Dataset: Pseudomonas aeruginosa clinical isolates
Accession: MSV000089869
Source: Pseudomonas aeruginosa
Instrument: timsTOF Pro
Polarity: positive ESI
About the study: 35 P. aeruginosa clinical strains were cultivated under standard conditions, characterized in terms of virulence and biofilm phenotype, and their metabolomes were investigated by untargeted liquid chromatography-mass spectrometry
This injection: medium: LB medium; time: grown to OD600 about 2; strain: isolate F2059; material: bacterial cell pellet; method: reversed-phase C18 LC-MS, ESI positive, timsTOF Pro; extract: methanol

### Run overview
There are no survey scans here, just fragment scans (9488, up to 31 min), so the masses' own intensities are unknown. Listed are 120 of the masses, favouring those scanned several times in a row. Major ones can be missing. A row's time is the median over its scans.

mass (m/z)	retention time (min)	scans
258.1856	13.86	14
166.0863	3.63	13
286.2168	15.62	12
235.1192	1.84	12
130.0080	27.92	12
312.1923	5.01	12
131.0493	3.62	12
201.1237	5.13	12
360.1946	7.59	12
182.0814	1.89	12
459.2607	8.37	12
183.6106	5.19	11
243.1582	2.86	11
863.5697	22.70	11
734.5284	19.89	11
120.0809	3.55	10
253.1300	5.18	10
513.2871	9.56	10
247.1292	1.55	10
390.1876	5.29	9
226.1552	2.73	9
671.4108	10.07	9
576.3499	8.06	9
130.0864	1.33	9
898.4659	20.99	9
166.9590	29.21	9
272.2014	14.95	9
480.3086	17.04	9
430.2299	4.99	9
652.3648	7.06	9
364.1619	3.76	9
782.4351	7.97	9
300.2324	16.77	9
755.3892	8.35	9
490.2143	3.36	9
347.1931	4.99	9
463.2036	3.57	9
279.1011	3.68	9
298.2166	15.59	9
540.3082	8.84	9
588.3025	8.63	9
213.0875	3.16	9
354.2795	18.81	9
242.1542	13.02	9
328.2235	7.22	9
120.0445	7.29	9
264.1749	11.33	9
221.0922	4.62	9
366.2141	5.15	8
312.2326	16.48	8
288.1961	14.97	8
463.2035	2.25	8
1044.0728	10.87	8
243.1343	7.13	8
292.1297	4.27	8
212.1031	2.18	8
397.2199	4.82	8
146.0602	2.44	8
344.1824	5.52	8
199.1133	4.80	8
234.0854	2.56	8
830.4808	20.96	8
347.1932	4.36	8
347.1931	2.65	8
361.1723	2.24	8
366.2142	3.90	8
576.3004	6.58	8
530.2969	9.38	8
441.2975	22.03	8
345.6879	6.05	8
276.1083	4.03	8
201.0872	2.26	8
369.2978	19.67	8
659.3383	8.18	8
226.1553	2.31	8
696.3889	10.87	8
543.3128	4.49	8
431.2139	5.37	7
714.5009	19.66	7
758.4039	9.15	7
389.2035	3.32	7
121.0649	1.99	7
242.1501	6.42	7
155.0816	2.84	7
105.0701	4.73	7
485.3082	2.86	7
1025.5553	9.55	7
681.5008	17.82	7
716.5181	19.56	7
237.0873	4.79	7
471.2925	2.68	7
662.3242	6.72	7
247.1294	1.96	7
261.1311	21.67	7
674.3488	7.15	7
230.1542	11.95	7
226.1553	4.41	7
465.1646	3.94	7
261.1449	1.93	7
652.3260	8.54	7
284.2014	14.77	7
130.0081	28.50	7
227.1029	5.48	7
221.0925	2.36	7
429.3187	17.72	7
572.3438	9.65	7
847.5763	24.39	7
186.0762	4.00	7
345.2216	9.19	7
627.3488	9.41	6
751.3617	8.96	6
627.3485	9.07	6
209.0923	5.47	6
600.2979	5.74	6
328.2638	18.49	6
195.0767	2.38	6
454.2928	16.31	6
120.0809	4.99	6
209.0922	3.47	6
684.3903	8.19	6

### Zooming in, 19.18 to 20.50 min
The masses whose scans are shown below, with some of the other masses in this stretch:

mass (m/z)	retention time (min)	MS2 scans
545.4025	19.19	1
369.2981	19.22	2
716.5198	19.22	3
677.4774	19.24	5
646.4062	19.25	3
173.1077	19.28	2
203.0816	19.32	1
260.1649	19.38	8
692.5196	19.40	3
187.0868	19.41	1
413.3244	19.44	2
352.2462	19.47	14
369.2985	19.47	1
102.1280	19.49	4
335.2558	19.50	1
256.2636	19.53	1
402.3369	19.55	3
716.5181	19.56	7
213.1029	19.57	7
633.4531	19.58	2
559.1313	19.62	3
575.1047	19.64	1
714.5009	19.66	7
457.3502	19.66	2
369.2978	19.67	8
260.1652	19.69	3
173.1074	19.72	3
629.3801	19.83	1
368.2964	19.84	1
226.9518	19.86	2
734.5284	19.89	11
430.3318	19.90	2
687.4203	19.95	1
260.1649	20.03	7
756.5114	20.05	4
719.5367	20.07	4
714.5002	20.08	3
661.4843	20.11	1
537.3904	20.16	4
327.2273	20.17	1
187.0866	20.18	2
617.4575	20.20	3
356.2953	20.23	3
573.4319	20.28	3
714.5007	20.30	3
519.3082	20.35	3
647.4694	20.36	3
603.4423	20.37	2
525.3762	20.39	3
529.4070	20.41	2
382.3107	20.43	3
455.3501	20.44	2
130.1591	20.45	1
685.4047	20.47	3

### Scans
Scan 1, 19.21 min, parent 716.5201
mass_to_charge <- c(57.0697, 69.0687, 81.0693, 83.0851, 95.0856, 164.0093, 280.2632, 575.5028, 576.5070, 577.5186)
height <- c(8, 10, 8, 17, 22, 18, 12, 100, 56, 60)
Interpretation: PE 34:2, C39H74NO8P, [M+H]+; phosphatidylethanolamine by its class-specific fragments.
Peaks:
  57.0697: C4H9+
  81.0693: C6H9+
  83.0851: C6H11+
  95.0856: C7H11+
  280.2632: C18H34NO+
  575.5028: C37H67O4+
  577.5186: C37H69O4+

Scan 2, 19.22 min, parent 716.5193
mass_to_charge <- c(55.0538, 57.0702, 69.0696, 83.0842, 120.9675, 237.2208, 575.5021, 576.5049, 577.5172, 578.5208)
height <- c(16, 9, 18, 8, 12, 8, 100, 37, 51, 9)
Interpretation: Level 3: PE 34:2 | C39H74NO8P | [M+H]+.
Peaks:
  55.0538: C4H7+
  57.0702: C4H9+
  69.0696: C5H9+
  237.2208: C16H29O+
  575.5021: C37H67O4+
  577.5172: C37H69O4+

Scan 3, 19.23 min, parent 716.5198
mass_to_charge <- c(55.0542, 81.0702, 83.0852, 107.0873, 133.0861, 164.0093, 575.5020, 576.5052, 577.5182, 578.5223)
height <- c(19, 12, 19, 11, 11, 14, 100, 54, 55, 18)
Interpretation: Level 3: PE 34:2 | C39H74NO8P | [M+H]+. Sum composition; the individual chains are not resolved.
Peaks:
  55.0542: C4H7+
  81.0702: C6H9+
  83.0852: C6H11+
  575.5020: C37H67O4+
  577.5182: C37H69O4+

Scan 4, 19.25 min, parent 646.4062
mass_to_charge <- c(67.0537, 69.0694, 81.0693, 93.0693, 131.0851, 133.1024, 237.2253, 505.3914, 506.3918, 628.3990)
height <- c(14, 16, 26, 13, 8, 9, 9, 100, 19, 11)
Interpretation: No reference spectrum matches. No confident formula. Fragments with one fitting formula: 131.0851 C10H11+, 93.0693 C7H9+, 81.0693 C6H9+, 69.0694 C5H9+, 67.0537 C5H7+.

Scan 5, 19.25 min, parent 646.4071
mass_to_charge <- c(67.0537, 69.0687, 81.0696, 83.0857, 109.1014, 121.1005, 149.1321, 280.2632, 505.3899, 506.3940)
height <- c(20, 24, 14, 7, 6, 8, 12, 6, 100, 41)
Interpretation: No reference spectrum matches. Candidate ion formulas, none certain: C35H56N3O8+, score 0.57. Top candidate: [M+H]+ of C35H55N3O8. Under C35H56N3O8+: fragments: 505.3899 C31H53O5+, 280.2632 C18H34NO+, 149.1321 C11H17+, 121.1005 C9H13+, 109.1014 C8H13+, 83.0857 C6H11+, 81.0696 C6H9+, 67.0537 C5H7+.

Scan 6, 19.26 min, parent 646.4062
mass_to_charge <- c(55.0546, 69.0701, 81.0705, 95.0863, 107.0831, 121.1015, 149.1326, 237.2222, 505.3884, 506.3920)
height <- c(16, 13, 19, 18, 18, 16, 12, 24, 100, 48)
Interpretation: Ion formula probably C35H56N3O8+.
Peaks:
  55.0546: C4H7+
  69.0701: C5H9+
  81.0705: C6H9+
  95.0863: C7H11+
  121.1015: C9H13+
  149.1326: C11H17+
  237.2222: C16H29O+
  505.3884: C31H53O5+

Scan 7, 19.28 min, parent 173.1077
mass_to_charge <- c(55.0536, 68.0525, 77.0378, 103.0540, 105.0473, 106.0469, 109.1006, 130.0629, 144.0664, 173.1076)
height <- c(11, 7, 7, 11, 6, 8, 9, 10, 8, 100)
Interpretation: Ion formula probably C11H13N2+.

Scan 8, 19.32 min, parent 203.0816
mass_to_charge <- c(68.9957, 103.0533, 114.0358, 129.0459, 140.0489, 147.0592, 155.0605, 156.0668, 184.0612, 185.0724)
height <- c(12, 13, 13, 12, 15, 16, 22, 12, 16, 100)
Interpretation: Likely formula C11H10N2O2 ([M+H]+, ion C11H11N2O2+).

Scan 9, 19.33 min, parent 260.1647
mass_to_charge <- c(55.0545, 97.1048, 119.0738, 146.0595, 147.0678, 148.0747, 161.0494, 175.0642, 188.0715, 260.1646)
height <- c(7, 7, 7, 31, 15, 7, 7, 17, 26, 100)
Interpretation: Tentatively 2-heptyl-3-hydroxy-4(1H)-Quinolone, CCCCCCCc1nc2ccccc2c(O)c1O (C16H21NO2, [M+H]+). Likely class: Quinolines and derivatives.
Structure candidates for C16H21NO2 [M+H]+, most likely first:
  66% 2-heptyl-3-hydroxy-4(1H)-Quinolone, CCCCCCCc1nc2ccccc2c(O)c1O
  34% not listed
Peaks:
  55.0545: C4H7+
  119.0738: C8H9N+•
  146.0595: C9H8NO+
  147.0678: C9H9NO+•
  188.0715: C11H10NO2+
  260.1646: precursor

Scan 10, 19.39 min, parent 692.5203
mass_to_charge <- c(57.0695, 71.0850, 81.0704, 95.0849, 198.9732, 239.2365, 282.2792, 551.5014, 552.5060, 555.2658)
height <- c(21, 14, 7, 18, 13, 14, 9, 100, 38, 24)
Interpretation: Level 3: PE 32:0 | C37H74NO8P | [M+H]+.
Peaks:
  57.0695: C4H9+
  71.0850: C5H11+
  81.0704: C6H9+
  95.0849: C7H11+
  239.2365: C16H31O+
  282.2792: C18H36NO+

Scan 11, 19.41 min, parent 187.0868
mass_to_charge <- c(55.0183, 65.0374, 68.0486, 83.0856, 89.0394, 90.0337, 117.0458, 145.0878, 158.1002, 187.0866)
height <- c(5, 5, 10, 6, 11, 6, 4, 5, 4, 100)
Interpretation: Likely formula C11H10N2O ([M+H]+, ion C11H11N2O+).
Structure candidates for C11H10N2O [M+H]+, most likely first:
  36% 2-(2-benzofuranyl)-4,5-dihydro-1H-imidazole, c1ccc2oc(C3=NCCN3)cc2c1
  12% Deoxyvasicinone, O=c1c2ccccc2nc2n1CCC2
  3% 2-[(E)-prop-1-enyl]-3H-quinazolin-4-one, CC=Cc1nc2ccccc2c(=O)[nH]1
  49% not listed
Peaks:
  55.0183: C3H3O+
  68.0486: C4H6N+
  89.0394: C7H5+
  90.0337: C6H4N+
  117.0458: C7H5N2+
  145.0878: C10H11N+•
  187.0866: precursor

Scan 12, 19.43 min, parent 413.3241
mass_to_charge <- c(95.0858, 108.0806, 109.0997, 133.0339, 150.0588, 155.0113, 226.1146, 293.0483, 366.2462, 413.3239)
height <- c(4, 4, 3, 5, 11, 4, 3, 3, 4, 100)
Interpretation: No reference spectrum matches. No confident formula. Fragments with one fitting formula: 108.0806 C7H10N+, 95.0858 C7H11+.

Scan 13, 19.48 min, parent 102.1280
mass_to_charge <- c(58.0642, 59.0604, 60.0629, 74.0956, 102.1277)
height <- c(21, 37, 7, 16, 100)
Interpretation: Ion formula C6H16N+; adduct and structure open. This scan alone may not settle the call.

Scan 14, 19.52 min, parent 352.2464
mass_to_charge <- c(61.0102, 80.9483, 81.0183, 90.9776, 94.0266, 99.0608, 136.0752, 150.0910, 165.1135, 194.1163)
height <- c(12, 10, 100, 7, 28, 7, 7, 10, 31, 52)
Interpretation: Likely formula C18H35NO4 ([M+Na]+, ion C18H35NNaO4+). This scan alone may not settle the call.
Structure candidates for C18H35NO4 [M+Na]+, most likely first:
  11% CCCCCCCCC1OOC(CCCCCCCC(N)=O)O1 (in silico)
  89% not listed
Peaks:
  94.0266: C3H5NNaO+
  136.0752: C8H10NO+
  150.0910: C9H12NO+
  194.1163: C9H17NNaO2+

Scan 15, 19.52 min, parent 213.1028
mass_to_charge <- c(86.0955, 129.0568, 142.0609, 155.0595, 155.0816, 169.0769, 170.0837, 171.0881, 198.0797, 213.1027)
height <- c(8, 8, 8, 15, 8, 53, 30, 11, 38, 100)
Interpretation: Tentatively Harmine, COc1ccc2c(c1)[nH]c1c(C)nccc12 (C13H12N2O, [M+H]+). This scan alone may not settle the call.
Structure candidates for C13H12N2O [M+H]+, most likely first:
  63% Harmine, COc1ccc2c(c1)[nH]c1c(C)nccc12
  11% 4-Methoxy-1-methyl-9h-pyrido[3,4-b]indole, COc1cnc(C)c2[nH]c3ccccc3c12
  7% 6-Methoxyharman, COc1ccc2[nH]c3c(C)nccc3c2c1
  19% not listed
Peaks:
  129.0568: C9H7N+•
  169.0769: C11H9N2+
  170.0837: C11H10N2+•
  198.0797: C12H10N2O+•
  213.1027: precursor

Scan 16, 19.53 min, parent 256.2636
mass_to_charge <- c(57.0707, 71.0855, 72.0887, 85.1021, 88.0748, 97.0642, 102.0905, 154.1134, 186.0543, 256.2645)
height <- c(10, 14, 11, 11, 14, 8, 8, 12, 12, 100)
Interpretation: Likely formula C16H33NO ([M+H]+, ion C16H34NO+).

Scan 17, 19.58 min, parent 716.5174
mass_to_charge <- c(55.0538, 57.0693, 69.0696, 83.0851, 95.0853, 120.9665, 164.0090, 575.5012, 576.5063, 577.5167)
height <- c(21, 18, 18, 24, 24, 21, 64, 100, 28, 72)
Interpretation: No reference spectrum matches. No confident formula. Fragments with one fitting formula: 95.0853 C7H11+, 83.0851 C6H11+, 69.0696 C5H9+, 57.0693 C4H9+, 55.0538 C4H7+.

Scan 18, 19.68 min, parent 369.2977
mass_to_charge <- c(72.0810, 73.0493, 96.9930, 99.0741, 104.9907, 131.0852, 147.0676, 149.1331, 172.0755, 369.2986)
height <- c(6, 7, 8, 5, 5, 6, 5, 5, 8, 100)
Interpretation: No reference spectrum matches. No confident formula. Fragments with one fitting formula: 149.1331 C11H17+, 131.0852 C10H11+, 72.0810 C4H10N+.

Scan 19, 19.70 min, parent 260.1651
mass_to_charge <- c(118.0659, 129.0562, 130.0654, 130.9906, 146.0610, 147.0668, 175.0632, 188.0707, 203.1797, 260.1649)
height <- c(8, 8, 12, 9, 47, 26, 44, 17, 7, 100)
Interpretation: Likely 2-heptyl-3-hydroxy-4(1H)-Quinolone, CCCCCCCc1nc2ccccc2c(O)c1O (C16H21NO2, [M+H]+). Likely class: Quinolines and derivatives. This scan alone may not settle the call.
Structure candidates for C16H21NO2 [M+H]+, most likely first:
  75% 2-heptyl-3-hydroxy-4(1H)-Quinolone, CCCCCCCc1nc2ccccc2c(O)c1O
  25% not listed
Peaks:
  118.0659: C8H8N+
  130.0654: C9H8N+
  146.0610: C9H8NO+
  175.0632: C10H9NO2+•
  188.0707: C11H10NO2+ from *CCc1nc2ccccc2c(O)c1O
  260.1649: precursor

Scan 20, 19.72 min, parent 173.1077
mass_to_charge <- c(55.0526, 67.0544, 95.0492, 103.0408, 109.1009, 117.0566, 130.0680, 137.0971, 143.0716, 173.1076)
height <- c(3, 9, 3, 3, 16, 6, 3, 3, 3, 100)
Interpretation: Ion formula C11H13N2+; adduct and structure open.

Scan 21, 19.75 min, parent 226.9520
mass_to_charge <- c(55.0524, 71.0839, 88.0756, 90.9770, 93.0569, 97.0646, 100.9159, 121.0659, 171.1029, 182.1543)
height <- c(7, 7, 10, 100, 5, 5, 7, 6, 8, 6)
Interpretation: Likely salt cluster ion. This scan alone may not settle the call.

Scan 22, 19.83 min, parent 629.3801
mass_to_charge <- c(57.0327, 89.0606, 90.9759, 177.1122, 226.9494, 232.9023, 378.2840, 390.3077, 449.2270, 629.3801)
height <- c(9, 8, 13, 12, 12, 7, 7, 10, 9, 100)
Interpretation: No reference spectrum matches. No confident formula. Fragments with one fitting formula: 89.0606 C4H9O2+. Commonly read as 89.0606 (polyethylene glycol unit), though other structures fit.

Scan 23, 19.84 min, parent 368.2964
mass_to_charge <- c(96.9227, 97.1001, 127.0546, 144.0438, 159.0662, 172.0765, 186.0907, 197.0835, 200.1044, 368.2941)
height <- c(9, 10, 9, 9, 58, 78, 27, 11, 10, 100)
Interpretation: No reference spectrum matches. No confident formula. Fragments with one fitting formula: 127.0546 C10H7+.

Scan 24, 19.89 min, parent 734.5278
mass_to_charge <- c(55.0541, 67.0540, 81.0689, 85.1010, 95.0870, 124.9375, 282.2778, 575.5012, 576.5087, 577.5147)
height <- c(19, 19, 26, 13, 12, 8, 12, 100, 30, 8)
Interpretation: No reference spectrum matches. No confident formula. Fragments with one fitting formula: 85.1010 C6H13+, 67.0540 C5H7+, 55.0541 C4H7+.

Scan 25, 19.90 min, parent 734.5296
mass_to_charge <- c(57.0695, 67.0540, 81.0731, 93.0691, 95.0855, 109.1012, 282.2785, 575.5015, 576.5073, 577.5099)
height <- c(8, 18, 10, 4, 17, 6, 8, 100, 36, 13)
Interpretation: Ion formula probably C39H77NO9P+.
Peaks:
  57.0695: C4H9+
  67.0540: C5H7+
  93.0691: C7H9+
  95.0855: C7H11+
  109.1012: C8H13+
  282.2785: C18H36NO+
  575.5015: C37H67O4+

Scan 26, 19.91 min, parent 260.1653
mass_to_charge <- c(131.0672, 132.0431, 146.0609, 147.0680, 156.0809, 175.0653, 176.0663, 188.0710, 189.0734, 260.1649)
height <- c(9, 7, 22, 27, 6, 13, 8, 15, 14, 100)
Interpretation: Likely 2-heptyl-3-hydroxy-4(1H)-Quinolone, CCCCCCCc1nc2ccccc2c(O)c1O (C16H21NO2, [M+H]+). This scan alone may not settle the call.
Structure candidates for C16H21NO2 [M+H]+, most likely first:
  72% 2-heptyl-3-hydroxy-4(1H)-Quinolone, CCCCCCCc1nc2ccccc2c(O)c1O
  28% not listed
Peaks:
  146.0609: C9H8NO+
  147.0680: C9H9NO+•
  156.0809: C11H10N+
  188.0710: C11H10NO2+ from *CCc1nc2ccccc2c(O)c1O
  260.1649: precursor

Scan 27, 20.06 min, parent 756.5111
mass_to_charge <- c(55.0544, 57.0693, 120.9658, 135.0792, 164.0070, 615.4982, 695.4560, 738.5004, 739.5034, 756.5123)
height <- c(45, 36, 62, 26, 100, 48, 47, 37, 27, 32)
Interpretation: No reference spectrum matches. No confident formula. Mass differences fit H2O to 738.5004. Fragments with one fitting formula: 57.0693 C4H9+, 55.0544 C4H7+.

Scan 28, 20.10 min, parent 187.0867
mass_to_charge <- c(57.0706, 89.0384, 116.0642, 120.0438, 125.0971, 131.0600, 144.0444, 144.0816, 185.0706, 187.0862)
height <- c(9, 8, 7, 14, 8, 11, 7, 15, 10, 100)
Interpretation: Likely formula C11H10N2O ([M+H]+, ion C11H11N2O+).
Structure candidates for C11H10N2O [M+H]+, most likely first:
  39% Deoxyvasicinone, O=c1c2ccccc2nc2n1CCC2
  20% 2-(2-benzofuranyl)-4,5-dihydro-1H-imidazole, c1ccc2oc(C3=NCCN3)cc2c1
  4% 4-amino-3-prop-2-enylindol-2-one, C=CCC1=c2c(N)cccc2=NC1=O
  37% not listed
Peaks:
  89.0384: C7H5+
  120.0438: C7H6NO+
  131.0600: C8H7N2+
  144.0444: C9H6NO+
  144.0816: C10H10N+
  187.0862: precursor

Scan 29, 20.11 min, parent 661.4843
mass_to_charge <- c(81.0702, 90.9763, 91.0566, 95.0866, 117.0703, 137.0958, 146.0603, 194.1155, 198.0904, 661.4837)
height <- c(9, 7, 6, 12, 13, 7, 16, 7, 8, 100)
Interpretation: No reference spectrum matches. No confident formula. Fragments with one fitting formula: 117.0703 C9H9+, 81.0702 C6H9+.

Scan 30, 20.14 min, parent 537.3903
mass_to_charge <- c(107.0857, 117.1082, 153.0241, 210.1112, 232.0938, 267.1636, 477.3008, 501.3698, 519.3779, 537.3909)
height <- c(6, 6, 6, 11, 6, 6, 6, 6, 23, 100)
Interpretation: Ion formula probably C30H53N2O6+.

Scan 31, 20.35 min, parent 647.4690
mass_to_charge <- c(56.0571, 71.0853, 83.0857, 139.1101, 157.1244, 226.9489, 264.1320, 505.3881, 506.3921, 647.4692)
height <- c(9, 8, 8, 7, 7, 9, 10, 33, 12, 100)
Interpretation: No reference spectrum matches. No confident formula. Fragments with one fitting formula: 83.0857 C6H11+, 71.0853 C5H11+.

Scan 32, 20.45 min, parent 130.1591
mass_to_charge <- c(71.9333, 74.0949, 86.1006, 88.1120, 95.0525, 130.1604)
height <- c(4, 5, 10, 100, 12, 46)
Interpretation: Ion formula C8H20N+; adduct and structure open. Likely class: Organonitrogen compounds.
Peaks:
  88.1120: C5H14N+
  130.1604: precursor

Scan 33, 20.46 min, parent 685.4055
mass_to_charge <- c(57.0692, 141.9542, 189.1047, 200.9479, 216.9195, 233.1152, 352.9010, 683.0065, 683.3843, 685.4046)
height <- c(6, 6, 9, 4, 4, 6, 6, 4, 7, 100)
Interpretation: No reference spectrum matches. No confident formula. Fragments with one fitting formula: 57.0692 C4H9+.

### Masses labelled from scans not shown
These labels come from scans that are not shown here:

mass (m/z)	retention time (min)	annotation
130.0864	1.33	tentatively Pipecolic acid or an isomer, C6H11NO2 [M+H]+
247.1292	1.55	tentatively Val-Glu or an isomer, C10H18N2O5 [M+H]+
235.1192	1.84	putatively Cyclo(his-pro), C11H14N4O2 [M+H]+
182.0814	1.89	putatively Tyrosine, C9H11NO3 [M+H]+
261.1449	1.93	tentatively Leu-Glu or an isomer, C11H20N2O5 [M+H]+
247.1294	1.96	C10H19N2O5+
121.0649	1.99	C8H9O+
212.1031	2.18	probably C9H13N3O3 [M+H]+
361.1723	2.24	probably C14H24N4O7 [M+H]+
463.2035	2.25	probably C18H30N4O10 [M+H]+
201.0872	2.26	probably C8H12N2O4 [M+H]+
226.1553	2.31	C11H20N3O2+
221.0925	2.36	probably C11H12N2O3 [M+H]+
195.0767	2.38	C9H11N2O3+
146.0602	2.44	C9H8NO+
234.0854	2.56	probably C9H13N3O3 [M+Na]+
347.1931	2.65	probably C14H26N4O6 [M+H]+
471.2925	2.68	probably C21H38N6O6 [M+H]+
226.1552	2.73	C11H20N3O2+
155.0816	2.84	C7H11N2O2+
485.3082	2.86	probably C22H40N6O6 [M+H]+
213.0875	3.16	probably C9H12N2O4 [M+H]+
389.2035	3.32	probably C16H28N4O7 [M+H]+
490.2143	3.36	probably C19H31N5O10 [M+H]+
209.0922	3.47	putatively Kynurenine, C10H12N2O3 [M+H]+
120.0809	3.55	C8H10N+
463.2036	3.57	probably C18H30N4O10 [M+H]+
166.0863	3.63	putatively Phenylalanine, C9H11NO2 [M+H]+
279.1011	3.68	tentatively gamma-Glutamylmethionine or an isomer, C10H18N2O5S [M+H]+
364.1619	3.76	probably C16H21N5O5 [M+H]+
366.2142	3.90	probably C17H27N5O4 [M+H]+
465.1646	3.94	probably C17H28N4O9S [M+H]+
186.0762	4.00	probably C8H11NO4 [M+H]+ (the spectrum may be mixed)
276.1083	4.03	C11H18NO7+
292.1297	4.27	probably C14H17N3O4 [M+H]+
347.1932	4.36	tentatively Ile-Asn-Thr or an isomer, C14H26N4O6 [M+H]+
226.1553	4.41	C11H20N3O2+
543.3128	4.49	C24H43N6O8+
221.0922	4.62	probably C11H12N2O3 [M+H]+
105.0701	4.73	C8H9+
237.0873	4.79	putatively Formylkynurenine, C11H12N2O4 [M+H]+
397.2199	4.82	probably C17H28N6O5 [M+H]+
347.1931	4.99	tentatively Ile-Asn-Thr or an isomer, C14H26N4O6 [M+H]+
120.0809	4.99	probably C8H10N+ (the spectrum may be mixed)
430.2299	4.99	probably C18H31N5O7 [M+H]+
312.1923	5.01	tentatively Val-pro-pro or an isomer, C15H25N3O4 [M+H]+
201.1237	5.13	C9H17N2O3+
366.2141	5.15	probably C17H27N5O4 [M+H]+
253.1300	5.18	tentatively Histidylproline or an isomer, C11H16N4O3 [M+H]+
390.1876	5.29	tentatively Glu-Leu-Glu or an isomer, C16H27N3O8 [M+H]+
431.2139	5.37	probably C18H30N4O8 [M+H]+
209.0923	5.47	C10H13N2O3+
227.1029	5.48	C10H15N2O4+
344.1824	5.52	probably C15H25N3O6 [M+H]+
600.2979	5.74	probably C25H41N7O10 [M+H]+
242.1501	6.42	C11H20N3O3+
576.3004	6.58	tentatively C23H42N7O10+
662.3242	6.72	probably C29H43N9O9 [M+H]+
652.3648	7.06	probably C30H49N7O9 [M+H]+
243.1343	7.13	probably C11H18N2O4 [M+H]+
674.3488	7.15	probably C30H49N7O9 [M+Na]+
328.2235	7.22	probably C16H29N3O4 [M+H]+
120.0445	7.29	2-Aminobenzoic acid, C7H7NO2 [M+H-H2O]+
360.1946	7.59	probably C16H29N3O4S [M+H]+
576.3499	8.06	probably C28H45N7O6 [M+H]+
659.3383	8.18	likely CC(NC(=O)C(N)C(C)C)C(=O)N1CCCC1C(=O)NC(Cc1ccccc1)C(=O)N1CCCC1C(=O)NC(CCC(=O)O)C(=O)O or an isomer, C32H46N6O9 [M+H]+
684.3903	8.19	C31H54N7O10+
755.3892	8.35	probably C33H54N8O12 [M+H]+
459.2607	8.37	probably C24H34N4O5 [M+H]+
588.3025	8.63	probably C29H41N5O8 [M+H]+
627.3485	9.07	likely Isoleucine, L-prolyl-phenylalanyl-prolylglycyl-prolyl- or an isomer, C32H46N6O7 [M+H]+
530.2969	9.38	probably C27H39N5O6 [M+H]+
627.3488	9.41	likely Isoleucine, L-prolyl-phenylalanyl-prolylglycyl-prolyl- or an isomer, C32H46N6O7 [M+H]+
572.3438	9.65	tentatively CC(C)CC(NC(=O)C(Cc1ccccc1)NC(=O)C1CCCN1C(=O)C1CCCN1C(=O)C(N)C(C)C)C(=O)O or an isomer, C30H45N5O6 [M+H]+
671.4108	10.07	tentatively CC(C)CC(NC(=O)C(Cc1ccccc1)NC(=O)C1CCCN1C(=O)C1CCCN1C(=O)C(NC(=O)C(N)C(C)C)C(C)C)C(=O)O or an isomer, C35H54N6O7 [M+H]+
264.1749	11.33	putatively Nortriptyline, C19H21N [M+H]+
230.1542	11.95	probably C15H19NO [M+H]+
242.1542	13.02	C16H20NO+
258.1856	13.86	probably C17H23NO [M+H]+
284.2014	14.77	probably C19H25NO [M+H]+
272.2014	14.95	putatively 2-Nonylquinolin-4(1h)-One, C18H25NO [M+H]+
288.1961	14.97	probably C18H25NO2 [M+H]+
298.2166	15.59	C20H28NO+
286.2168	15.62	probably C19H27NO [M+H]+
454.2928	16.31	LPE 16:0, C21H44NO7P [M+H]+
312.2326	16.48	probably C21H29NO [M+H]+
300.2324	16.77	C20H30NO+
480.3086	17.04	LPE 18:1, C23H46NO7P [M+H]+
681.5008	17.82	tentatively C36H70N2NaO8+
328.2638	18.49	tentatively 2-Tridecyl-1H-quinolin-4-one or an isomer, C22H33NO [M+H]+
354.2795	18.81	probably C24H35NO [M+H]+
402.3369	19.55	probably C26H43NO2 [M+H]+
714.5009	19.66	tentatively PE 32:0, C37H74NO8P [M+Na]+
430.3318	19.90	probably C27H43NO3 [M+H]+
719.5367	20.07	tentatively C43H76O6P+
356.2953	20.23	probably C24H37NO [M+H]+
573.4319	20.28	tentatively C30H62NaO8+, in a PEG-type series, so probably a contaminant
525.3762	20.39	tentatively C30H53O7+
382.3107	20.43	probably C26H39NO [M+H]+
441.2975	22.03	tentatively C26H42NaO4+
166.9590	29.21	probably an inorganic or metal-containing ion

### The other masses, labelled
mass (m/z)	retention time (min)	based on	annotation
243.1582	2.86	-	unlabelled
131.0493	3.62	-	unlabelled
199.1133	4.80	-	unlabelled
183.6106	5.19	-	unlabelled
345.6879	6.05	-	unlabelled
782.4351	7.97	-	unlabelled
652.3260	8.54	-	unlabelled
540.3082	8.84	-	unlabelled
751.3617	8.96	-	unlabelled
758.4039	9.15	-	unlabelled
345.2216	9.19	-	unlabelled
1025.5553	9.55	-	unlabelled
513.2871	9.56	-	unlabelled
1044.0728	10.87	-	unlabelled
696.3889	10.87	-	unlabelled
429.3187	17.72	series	probably an ethoxylated polymer, one of a series with steps of C2H4O
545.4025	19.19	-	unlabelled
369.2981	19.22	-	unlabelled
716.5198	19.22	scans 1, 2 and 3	PE 34:2, C39H74NO8P [M+H]+
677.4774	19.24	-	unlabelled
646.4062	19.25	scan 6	tentatively C35H56N3O8+
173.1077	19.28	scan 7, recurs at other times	tentatively C11H13N2+ (perhaps background, or a peak's tail)
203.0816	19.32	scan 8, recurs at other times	probably C11H10N2O2 [M+H]+ (perhaps background, or a peak's tail)
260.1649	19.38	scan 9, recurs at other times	tentatively 2-heptyl-3-hydroxy-4(1H)-Quinolone, C16H21NO2 [M+H]+ (perhaps background, or a peak's tail)
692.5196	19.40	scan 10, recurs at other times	PE 32:0, C37H74NO8P [M+H]+ (perhaps background, or a peak's tail)
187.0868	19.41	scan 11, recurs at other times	probably C11H10N2O [M+H]+ (perhaps background, or a peak's tail)
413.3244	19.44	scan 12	unlabelled
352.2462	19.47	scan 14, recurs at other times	probably C18H35NO4 [M+Na]+ (perhaps background, or a peak's tail)
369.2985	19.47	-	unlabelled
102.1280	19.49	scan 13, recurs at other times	probably C6H16N+ (perhaps background, or a peak's tail)
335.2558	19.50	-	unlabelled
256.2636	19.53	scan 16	probably C16H33NO [M+H]+
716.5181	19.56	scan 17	unlabelled
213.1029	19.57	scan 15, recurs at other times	tentatively Harmine, C13H12N2O [M+H]+ (perhaps background, or a peak's tail)
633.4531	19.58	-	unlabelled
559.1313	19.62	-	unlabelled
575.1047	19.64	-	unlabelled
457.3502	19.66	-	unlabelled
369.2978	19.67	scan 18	unlabelled
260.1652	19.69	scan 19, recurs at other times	likely 2-heptyl-3-hydroxy-4(1H)-Quinolone, C16H21NO2 [M+H]+ (perhaps background, or a peak's tail)
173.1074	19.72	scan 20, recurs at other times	probably C11H13N2+ (perhaps background, or a peak's tail)
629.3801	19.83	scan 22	unlabelled
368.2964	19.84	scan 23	unlabelled
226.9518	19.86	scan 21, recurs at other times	probably a salt cluster ion (perhaps background, or a peak's tail)
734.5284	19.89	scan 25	tentatively C39H77NO9P+
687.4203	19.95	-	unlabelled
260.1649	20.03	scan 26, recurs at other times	likely 2-heptyl-3-hydroxy-4(1H)-Quinolone, C16H21NO2 [M+H]+ (perhaps background, or a peak's tail)
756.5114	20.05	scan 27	unlabelled
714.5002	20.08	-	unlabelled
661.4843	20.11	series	probably an ethoxylated polymer, one of a series with steps of C2H4O
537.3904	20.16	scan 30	tentatively C30H53N2O6+
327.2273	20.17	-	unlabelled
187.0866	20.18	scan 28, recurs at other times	probably C11H10N2O [M+H]+ (perhaps background, or a peak's tail)
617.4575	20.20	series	probably an ethoxylated polymer, one of a series with steps of C2H4O
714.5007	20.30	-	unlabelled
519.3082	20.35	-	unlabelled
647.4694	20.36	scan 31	unlabelled
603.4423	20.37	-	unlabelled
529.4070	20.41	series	probably an ethoxylated polymer, one of a series with steps of C2H4O
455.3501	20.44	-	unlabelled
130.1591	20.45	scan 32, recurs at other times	C8H20N+ (perhaps background, or a peak's tail)
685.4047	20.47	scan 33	unlabelled
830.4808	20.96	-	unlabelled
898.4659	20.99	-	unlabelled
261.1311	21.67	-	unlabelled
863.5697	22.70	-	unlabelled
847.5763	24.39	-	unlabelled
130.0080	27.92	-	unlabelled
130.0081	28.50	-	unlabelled